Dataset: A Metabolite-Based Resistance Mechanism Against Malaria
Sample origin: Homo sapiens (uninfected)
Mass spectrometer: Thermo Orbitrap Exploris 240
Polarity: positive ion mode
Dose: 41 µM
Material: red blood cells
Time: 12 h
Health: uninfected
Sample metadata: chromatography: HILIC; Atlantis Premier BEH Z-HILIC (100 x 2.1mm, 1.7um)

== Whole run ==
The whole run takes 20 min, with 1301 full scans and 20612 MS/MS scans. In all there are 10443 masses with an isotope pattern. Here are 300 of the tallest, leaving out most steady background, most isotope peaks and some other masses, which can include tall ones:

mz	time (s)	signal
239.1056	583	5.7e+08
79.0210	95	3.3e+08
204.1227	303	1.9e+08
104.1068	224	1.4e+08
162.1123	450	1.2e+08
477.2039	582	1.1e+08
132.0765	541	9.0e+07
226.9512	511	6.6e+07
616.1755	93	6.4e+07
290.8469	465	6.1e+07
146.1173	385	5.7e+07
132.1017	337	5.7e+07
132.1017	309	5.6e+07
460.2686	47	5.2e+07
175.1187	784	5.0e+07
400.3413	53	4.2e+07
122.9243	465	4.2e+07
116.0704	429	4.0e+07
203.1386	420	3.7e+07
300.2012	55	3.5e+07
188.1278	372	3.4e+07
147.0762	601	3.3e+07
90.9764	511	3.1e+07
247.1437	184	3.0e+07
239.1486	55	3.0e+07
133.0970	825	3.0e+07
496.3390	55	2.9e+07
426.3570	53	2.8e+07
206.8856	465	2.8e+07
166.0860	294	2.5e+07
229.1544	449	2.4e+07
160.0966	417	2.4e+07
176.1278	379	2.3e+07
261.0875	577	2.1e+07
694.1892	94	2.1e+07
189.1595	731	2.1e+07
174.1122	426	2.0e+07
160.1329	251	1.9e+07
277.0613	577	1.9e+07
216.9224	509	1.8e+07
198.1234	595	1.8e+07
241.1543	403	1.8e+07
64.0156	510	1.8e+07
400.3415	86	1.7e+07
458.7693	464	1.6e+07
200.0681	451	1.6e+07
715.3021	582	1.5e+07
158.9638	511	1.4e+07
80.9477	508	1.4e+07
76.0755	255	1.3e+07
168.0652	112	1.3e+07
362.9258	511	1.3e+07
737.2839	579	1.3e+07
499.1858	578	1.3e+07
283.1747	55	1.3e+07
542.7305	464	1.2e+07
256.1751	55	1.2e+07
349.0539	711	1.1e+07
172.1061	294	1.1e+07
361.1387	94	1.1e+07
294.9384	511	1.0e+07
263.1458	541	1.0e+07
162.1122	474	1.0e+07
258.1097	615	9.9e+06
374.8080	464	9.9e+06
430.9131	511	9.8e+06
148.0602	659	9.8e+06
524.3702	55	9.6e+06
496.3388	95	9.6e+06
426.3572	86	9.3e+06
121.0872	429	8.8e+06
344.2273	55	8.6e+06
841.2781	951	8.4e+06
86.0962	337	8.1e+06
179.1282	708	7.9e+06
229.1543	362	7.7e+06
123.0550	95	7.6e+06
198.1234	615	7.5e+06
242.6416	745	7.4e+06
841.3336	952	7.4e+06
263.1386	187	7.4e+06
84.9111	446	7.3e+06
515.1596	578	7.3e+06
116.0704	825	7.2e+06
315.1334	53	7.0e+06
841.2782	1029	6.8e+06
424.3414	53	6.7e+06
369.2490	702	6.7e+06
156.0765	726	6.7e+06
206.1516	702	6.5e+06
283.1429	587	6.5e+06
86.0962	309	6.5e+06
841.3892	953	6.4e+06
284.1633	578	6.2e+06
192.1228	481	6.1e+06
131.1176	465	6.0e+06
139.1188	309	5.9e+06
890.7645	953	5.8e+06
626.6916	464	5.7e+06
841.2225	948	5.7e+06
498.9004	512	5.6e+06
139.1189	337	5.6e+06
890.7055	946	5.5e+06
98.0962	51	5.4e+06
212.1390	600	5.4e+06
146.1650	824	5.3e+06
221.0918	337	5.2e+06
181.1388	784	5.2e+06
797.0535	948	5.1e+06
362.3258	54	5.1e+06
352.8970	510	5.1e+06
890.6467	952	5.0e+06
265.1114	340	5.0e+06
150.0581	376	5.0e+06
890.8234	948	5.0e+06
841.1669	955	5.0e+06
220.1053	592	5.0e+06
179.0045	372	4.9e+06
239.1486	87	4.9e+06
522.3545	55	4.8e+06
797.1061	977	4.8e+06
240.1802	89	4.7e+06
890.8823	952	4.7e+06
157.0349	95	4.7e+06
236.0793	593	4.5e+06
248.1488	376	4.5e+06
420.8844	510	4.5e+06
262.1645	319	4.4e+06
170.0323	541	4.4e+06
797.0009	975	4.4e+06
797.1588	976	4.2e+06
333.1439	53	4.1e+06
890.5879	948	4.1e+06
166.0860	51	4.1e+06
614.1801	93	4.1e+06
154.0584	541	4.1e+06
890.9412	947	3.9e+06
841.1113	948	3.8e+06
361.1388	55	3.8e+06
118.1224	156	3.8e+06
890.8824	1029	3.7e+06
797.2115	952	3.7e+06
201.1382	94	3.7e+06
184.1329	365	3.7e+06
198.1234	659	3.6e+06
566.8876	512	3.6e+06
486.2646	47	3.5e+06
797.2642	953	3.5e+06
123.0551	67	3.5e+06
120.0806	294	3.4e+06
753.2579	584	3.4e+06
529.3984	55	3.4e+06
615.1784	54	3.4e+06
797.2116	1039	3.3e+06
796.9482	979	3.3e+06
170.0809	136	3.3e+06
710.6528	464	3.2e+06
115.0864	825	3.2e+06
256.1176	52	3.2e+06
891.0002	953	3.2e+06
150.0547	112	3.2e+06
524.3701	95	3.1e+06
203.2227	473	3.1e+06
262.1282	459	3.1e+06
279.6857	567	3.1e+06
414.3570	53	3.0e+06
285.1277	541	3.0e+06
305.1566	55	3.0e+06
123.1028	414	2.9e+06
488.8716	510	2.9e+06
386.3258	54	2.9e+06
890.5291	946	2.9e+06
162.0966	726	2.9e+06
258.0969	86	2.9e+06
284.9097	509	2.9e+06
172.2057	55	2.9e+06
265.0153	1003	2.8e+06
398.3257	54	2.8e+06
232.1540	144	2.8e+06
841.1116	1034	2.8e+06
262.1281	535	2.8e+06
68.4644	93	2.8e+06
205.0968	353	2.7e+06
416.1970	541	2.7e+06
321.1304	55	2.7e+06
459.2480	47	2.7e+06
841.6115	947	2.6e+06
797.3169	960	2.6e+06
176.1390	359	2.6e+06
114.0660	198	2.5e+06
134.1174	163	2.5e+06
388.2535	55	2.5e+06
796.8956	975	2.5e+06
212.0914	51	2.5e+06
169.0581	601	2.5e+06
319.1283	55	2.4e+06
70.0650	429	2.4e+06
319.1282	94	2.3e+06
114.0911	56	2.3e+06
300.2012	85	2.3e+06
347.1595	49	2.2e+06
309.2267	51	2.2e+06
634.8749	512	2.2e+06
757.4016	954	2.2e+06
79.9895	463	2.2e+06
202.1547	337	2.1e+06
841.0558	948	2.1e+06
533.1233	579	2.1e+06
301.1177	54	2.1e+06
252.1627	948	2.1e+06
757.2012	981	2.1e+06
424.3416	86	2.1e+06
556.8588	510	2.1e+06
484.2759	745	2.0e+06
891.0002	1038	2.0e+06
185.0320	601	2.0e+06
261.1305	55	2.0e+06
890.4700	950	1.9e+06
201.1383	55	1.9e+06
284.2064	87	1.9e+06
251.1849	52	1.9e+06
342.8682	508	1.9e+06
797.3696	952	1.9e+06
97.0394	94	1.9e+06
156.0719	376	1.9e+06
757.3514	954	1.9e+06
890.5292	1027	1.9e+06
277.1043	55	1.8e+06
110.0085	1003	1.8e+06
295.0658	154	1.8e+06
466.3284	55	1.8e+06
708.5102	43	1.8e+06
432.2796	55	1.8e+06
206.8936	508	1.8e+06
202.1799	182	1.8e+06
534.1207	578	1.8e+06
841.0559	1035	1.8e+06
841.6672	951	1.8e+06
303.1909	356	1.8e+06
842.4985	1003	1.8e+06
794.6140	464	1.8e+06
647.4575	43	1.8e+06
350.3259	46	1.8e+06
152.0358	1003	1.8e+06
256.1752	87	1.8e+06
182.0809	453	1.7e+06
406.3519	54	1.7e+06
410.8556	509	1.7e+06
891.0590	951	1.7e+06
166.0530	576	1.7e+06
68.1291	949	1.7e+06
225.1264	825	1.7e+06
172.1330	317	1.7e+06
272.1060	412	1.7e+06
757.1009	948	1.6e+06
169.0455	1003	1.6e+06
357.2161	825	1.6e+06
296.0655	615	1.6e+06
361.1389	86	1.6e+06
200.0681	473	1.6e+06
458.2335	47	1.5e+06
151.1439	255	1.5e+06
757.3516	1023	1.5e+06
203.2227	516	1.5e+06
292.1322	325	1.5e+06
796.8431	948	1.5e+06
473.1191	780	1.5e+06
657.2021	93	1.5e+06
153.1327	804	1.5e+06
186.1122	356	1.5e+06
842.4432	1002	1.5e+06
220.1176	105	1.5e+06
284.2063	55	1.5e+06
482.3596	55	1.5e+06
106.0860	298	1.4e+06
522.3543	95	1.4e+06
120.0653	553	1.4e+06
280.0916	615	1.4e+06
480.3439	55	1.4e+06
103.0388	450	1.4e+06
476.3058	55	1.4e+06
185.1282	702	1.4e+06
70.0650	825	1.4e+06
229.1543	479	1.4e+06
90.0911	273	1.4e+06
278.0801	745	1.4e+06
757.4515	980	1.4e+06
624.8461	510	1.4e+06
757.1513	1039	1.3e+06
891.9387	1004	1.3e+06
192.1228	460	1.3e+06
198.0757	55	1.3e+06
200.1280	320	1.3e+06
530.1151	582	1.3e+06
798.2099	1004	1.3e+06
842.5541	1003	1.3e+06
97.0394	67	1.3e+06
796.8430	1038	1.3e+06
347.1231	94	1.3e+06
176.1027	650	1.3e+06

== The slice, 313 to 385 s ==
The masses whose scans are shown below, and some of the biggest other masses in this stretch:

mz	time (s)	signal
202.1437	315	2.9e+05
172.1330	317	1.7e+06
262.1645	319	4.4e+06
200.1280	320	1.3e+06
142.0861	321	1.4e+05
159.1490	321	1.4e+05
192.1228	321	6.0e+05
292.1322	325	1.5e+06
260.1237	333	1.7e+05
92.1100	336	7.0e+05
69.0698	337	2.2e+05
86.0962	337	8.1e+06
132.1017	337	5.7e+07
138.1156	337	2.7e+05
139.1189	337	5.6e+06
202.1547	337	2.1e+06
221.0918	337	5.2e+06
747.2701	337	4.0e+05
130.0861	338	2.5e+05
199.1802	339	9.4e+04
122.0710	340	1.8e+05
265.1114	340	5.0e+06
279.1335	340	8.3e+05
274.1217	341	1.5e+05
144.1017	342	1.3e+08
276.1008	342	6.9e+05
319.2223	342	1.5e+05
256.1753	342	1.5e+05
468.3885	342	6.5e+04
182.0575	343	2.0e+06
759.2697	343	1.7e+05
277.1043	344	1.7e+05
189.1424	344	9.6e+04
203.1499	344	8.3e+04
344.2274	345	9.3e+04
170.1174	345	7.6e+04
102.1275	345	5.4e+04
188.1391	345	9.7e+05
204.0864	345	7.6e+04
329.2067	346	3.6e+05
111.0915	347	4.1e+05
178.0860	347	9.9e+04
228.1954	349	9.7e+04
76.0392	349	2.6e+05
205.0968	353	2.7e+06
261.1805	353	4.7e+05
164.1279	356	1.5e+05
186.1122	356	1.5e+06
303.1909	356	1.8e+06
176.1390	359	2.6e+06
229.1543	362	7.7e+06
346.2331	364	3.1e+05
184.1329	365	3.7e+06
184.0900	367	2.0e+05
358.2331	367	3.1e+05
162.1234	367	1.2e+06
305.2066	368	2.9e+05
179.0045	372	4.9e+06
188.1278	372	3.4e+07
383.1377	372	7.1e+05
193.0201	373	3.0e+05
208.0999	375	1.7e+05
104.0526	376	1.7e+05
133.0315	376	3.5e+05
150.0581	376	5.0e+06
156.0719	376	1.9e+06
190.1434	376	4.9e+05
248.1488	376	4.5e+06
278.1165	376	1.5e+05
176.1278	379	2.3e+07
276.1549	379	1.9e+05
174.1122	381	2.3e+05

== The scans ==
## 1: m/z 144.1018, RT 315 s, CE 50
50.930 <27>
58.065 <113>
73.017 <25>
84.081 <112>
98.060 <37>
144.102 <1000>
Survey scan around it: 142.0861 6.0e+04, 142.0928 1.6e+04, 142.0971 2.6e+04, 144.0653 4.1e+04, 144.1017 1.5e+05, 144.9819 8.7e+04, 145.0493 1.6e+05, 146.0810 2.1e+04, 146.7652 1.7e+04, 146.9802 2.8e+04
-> Ion formula C7H14NO2+; adduct and structure open. Confidence 1.00.
Ranked candidates for C7H14NO2 [M]+: methyl 1,1-dimethylazetidin-1-ium-2-carboxylate, COC(=O)C1CC[N+]1(C)C (12%); trimethyl-(2-oxooxolan-3-yl)azanium, C[N+](C)(C)C1CCOC1=O (8%); other (80%)
Fragment ions: m/z 58.065 C3H8N+; m/z 84.081 C5H10N+; m/z 98.060 C5H8NO+; m/z 144.102 C7H14NO2+ precursor

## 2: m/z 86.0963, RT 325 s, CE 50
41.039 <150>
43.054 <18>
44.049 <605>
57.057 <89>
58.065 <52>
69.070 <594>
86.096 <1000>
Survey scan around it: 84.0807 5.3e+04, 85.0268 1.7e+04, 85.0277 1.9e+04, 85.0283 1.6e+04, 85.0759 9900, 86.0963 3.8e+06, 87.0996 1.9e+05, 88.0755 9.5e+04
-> Ion formula C5H12N+; adduct and structure open. Possibly formed in the source. Confidence 1.00.
Fragment ions: m/z 41.039 C3H5+; m/z 44.049 C2H6N+; m/z 58.065 C3H8N+; m/z 69.070 C5H9+; m/z 86.096 C5H12N+ precursor

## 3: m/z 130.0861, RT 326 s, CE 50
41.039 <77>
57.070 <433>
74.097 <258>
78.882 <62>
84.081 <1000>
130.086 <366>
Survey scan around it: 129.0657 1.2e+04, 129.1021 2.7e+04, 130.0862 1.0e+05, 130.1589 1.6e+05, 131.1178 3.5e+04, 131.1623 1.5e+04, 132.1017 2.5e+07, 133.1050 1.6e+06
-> Ion C6H12NO2+, likely [M+H]+ of C6H11NO2; structure open. Confidence 0.96.
Ranked candidates for C6H11NO2 [M+H]+: Pipecolic acid, O=C(O)C1CCCCN1 (21%); 2-imino-4-methylpentanoic acid, CC(C)CC(=N)C(=O)O (3%); other (76%)
Fragment ions: m/z 41.039 C3H5+; m/z 57.070 C4H9+; m/z 74.097 C4H12N+; m/z 84.081 C5H10N+; m/z 130.086 C6H12NO2+ precursor

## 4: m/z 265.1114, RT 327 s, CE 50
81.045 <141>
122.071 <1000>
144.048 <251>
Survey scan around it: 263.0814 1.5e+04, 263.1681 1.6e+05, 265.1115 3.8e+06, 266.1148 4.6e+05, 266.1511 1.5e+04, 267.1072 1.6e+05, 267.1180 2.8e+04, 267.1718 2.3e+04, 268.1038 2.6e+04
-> Ion formula C12H17N4OS+; adduct and structure open. Confidence 1.00. Likely class: Diazines.
Fragment ions: m/z 81.045 C4H5N2+; m/z 122.071 C6H8N3+; m/z 144.048 C6H10NOS+

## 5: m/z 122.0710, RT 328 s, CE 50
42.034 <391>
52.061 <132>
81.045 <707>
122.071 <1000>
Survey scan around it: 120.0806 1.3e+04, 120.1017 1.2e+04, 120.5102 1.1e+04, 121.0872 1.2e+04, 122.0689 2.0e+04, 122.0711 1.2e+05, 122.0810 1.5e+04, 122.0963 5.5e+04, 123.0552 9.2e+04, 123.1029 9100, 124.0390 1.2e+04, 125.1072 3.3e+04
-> Appears at about the same time as scan 4, whose fragments include this mass, so it may be a piece broken off in the ion source. Without that clue: Ion formula C6H8N3+; adduct and structure open. Confidence 0.99.
Fragment ions: m/z 42.034 C2H4N+; m/z 81.045 C4H5N2+; m/z 122.071 C6H8N3+ precursor

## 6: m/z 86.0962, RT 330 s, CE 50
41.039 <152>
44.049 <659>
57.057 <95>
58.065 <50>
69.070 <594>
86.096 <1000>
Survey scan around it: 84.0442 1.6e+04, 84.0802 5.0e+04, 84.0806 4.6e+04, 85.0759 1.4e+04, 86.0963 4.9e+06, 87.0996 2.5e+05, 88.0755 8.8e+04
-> Ion formula C5H12N+; adduct and structure open. Possibly formed in the source. Confidence 1.00.
Fragment ions: m/z 41.039 C3H5+; m/z 44.049 C2H6N+; m/z 58.065 C3H8N+; m/z 69.070 C5H9+; m/z 86.096 C5H12N+ precursor

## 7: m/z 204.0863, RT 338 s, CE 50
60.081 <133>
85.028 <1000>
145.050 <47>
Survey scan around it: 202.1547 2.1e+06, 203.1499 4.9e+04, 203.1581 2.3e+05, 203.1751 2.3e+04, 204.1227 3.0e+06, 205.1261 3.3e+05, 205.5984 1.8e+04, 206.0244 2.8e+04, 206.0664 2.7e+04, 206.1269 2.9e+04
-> Ion formula C8H14NO5+; adduct and structure open. Confidence 0.92.
Fragment ions: m/z 60.081 C3H10N+; m/z 85.028 C4H5O2+; m/z 145.050 C6H9O4+

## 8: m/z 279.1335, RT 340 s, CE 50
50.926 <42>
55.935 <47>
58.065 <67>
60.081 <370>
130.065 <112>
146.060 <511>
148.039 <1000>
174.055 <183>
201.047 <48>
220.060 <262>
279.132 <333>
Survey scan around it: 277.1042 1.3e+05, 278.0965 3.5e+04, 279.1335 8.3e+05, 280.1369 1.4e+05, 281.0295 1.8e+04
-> Ion formula probably C14H19N2O4+. Confidence 0.83.
Fragment ions: m/z 58.065 C3H8N+; m/z 60.081 C3H10N+; m/z 130.065 C9H8N+; m/z 146.060 C9H8NO+; m/z 148.039 C8H6NO2+; m/z 174.055 C10H8NO2+; m/z 220.060 C11H10NO4+; m/z 279.132 C14H19N2O4+ precursor

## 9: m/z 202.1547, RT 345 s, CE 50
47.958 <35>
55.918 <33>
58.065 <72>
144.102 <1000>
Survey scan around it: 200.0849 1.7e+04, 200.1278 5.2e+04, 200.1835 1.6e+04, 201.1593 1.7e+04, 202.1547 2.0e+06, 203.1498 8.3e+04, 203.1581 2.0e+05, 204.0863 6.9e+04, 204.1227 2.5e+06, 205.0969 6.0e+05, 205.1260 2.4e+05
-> Ion formula C9H20N3O2+; adduct and structure open. Confidence 0.93.
Fragment ions: m/z 58.065 C3H8N+; m/z 144.102 C7H14NO2+

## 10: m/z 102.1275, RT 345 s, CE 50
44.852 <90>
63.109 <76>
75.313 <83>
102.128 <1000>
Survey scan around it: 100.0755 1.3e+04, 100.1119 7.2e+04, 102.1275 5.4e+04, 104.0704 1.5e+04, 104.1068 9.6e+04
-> Ion formula C6H16N+; adduct and structure open. This scan alone may not settle the call.

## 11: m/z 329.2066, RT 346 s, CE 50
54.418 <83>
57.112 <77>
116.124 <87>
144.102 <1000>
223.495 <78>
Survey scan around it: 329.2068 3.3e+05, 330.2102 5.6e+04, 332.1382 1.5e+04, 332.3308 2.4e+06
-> Ion formula C16H29N2O5+; adduct and structure open. This scan alone may not settle the call. Confidence 0.91.
Fragment ions: m/z 144.102 C7H14NO2+

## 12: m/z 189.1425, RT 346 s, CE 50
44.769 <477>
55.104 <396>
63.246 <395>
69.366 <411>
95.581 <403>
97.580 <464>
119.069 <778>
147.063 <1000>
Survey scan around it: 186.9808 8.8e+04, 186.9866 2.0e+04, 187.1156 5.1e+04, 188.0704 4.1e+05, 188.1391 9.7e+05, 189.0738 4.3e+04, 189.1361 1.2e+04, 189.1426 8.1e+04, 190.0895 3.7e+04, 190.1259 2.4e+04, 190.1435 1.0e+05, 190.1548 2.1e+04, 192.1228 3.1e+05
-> Reads as siloxane background ion. Confidence 0.95.

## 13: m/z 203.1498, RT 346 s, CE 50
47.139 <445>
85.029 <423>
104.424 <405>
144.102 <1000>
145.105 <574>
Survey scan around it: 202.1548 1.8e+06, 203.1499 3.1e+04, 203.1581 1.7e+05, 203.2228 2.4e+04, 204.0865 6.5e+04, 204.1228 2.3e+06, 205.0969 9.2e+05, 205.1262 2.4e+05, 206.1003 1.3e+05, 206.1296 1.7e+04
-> Tentatively Arginine ethyl ester, CCOC(=O)C(N)CCCNC(=N)N or a related isomer (C8H18N4O2, [M+H]+). Much of the strong signal is not assigned to this ion. The spectrum may be mixed.

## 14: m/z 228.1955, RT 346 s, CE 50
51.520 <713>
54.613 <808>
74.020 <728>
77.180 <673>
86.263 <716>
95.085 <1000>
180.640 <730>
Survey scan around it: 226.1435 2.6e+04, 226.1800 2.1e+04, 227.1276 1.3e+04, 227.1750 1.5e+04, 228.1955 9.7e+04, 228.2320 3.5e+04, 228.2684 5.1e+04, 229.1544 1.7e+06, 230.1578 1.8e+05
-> Ion formula C13H26NO2+; adduct and structure open. This scan alone may not settle the call. Much of the strong signal is not assigned to this ion.

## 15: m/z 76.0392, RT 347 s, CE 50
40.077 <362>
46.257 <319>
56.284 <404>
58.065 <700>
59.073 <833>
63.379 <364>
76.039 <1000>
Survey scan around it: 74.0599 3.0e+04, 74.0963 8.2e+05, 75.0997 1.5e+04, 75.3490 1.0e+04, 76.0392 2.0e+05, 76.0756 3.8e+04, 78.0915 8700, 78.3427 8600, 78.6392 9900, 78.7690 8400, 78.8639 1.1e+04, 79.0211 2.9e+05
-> Ion formula C2H6NO2+; adduct and structure open. Much of the strong signal is not assigned to this ion.

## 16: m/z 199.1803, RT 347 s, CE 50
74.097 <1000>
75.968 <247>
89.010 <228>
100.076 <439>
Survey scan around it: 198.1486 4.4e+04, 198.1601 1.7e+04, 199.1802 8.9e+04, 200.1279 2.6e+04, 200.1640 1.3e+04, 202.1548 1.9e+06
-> Ion C11H23N2O+, likely [M+H]+ of C11H22N2O; structure open. Confidence 0.88. Likely class: Organic carbonic acids and derivatives.
Ranked candidates for C11H22N2O [M+H]+: 3-cyclohexyl-1,1-diethylurea, CCN(CC)C(=O)NC1CCCCC1 (37%); other (63%)
Fragment ions: m/z 74.097 C4H12N+; m/z 100.076 C5H10NO+

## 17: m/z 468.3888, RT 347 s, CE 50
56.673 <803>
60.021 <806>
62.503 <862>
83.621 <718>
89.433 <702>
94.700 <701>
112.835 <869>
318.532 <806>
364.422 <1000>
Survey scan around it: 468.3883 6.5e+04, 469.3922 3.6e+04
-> Ion formula probably C24H54NO7+. This scan alone may not settle the call. Much of the strong signal is not assigned to this ion.

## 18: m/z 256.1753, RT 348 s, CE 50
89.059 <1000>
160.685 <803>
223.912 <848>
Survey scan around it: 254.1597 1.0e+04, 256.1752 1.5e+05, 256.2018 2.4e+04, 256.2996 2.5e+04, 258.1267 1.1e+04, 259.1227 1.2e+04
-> Ion formula C10H26NO6+; adduct and structure open. Another ion of the same compound would help confirm this.

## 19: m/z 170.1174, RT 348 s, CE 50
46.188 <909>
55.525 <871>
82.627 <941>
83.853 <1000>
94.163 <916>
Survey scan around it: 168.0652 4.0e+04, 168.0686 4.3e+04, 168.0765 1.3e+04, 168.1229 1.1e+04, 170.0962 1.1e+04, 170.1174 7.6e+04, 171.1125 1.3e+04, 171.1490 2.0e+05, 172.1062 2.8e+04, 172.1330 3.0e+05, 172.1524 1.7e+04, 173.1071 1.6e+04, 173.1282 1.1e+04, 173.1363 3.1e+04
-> Ion formula probably C9H16NO2+. This scan alone may not settle the call. Much of the strong signal is not assigned to this ion.

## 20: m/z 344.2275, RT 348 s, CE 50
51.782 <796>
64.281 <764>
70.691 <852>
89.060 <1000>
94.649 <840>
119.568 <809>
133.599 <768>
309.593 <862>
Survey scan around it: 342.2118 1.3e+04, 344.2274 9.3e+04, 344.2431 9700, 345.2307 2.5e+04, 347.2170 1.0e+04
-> Ion formula probably C14H34NO8+. This scan alone may not settle the call. Much of the strong signal is not assigned to this ion.

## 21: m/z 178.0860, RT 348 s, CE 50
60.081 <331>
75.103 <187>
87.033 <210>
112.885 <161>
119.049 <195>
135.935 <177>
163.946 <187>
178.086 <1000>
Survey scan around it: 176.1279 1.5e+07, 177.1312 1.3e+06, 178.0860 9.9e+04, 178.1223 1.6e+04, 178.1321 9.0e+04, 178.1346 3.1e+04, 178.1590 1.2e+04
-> Ion formula probably C10H12NO2+. The spectrum may be mixed.

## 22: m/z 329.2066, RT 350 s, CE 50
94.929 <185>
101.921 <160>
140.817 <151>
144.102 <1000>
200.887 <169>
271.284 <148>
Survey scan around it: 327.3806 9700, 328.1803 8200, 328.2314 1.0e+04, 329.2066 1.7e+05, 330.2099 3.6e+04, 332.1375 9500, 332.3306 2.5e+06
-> Ion formula probably C16H29N2O5+. This scan alone may not settle the call. Confidence 0.87.
Fragment ions: m/z 144.102 C7H14NO2+

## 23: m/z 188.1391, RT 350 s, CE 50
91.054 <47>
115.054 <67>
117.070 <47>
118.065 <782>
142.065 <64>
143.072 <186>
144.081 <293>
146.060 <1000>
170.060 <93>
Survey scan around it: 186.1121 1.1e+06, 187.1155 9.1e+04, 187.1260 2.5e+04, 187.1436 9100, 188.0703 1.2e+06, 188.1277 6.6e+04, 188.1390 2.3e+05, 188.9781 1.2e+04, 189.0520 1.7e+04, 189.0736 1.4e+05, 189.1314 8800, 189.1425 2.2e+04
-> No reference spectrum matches. No confident formula. The spectrum may be mixed.

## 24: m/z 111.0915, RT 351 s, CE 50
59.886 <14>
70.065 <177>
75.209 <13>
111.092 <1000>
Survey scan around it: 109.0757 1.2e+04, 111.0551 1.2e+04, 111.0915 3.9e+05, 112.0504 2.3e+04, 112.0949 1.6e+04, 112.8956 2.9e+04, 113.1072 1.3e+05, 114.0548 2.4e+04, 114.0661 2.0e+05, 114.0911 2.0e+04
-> Ion formula C6H11N2+; adduct and structure open. This scan alone may not settle the call. Confidence 0.97.
Fragment ions: m/z 70.065 C4H8N+; m/z 111.092 C6H11N2+ precursor

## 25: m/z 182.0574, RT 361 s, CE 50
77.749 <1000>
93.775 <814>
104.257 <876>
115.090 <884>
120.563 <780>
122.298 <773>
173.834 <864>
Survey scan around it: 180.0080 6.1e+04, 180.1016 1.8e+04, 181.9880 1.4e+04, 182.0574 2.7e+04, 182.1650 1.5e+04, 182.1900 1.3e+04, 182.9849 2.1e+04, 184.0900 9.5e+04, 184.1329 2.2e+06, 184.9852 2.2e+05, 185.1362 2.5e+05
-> Ion formula C5H13NO4P+; adduct and structure open. This scan alone may not settle the call. Much of the strong signal is not assigned to this ion. The spectrum may be mixed.

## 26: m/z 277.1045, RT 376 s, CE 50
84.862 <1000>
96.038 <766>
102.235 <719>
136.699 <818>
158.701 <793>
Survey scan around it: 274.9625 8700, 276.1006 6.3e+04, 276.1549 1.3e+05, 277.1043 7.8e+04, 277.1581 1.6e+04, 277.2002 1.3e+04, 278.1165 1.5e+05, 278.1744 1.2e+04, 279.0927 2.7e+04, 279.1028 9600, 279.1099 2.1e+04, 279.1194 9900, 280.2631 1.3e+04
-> Ion formula probably C10H22KO6+. Another ion of the same compound would help confirm this. Much of the strong signal is not assigned to this ion.

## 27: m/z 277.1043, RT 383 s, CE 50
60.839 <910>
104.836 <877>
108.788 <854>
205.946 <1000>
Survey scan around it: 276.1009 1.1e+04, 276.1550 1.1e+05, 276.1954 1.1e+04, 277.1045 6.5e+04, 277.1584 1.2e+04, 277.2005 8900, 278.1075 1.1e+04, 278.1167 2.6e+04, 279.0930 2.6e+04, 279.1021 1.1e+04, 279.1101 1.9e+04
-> Ion formula C10H22KO6+; adduct and structure open. Another ion of the same compound would help confirm this. Much of the strong signal is not assigned to this ion.

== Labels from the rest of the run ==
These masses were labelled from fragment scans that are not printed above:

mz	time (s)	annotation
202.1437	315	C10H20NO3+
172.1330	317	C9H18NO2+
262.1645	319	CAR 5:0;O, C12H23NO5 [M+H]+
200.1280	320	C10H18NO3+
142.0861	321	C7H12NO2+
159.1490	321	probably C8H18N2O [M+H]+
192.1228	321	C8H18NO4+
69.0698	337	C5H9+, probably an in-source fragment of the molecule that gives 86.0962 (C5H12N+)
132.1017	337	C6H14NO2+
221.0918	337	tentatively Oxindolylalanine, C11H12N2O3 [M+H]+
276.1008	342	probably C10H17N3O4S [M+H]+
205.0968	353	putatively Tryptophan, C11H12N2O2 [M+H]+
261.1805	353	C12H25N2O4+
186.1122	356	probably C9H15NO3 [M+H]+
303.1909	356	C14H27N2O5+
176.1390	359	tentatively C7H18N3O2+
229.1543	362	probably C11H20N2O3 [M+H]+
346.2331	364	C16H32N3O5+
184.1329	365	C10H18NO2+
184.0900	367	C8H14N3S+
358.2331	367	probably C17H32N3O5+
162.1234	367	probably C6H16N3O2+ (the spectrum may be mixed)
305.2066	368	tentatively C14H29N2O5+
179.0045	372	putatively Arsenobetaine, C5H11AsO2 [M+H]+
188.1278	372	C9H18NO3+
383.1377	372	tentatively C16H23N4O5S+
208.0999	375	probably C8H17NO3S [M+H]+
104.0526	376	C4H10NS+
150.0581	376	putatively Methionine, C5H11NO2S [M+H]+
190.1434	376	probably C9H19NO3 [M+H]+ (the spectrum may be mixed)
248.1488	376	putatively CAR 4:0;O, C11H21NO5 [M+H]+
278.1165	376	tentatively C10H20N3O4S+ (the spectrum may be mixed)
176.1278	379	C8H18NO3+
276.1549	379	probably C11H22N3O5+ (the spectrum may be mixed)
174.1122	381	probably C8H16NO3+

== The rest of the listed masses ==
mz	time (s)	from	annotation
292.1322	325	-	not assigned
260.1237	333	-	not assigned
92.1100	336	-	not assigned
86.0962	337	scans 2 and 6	C5H12N+
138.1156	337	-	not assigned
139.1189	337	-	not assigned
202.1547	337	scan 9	C9H20N3O2+
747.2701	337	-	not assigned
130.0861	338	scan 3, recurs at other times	probably C6H11NO2 [M+H]+ (perhaps background, or a peak's tail)
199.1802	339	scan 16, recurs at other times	probably C11H22N2O [M+H]+ (perhaps background, or a peak's tail)
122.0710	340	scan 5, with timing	C6H8N3+, probably an in-source fragment of the molecule that gives 265.1114 (C12H17N4OS+)
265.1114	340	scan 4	C12H17N4OS+
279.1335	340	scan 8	tentatively C14H19N2O4+
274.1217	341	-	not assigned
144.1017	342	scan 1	C7H14NO2+
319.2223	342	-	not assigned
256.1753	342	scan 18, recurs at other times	probably C10H26NO6+ (perhaps background, or a peak's tail)
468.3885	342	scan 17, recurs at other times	tentatively C24H54NO7+ (the spectrum may be mixed) (perhaps background, or a peak's tail)
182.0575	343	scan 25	probably C5H13NO4P+ (the spectrum may be mixed)
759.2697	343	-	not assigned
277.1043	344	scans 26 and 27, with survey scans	probably an isotope peak of 276.1008, and not the ion that its scan alone suggests
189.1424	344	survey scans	probably an isotope peak of 188.1391
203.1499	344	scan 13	tentatively Arginine ethyl ester or an isomer, C8H18N4O2 [M+H]+ (the spectrum may be mixed)
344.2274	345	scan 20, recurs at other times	tentatively C14H34NO8+ (the spectrum may be mixed) (perhaps background, or a peak's tail)
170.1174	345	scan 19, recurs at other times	tentatively C9H16NO2+ (the spectrum may be mixed) (perhaps background, or a peak's tail)
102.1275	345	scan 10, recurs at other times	probably C6H16N+ (perhaps background, or a peak's tail)
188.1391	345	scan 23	not assigned
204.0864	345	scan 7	C8H14NO5+
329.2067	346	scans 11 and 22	probably C16H29N2O5+
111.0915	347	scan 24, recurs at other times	probably C6H11N2+ (perhaps background, or a peak's tail)
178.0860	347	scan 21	tentatively C10H12NO2+ (the spectrum may be mixed)
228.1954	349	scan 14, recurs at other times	probably C13H26NO2+ (the spectrum may be mixed) (perhaps background, or a peak's tail)
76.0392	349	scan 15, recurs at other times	probably C2H6NO2+ (the spectrum may be mixed) (perhaps background, or a peak's tail)
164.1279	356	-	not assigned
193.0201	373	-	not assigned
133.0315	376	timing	probably [M+H-NH3]+ of the molecule that gives 150.0581 (putatively Methionine)
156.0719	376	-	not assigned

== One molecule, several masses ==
- At 376 s, 2 masses probably come from one molecule, putatively Methionine (C5H11NO2S): 150.0581 [M+H]+ and 133.0315 [M+H-NH3]+.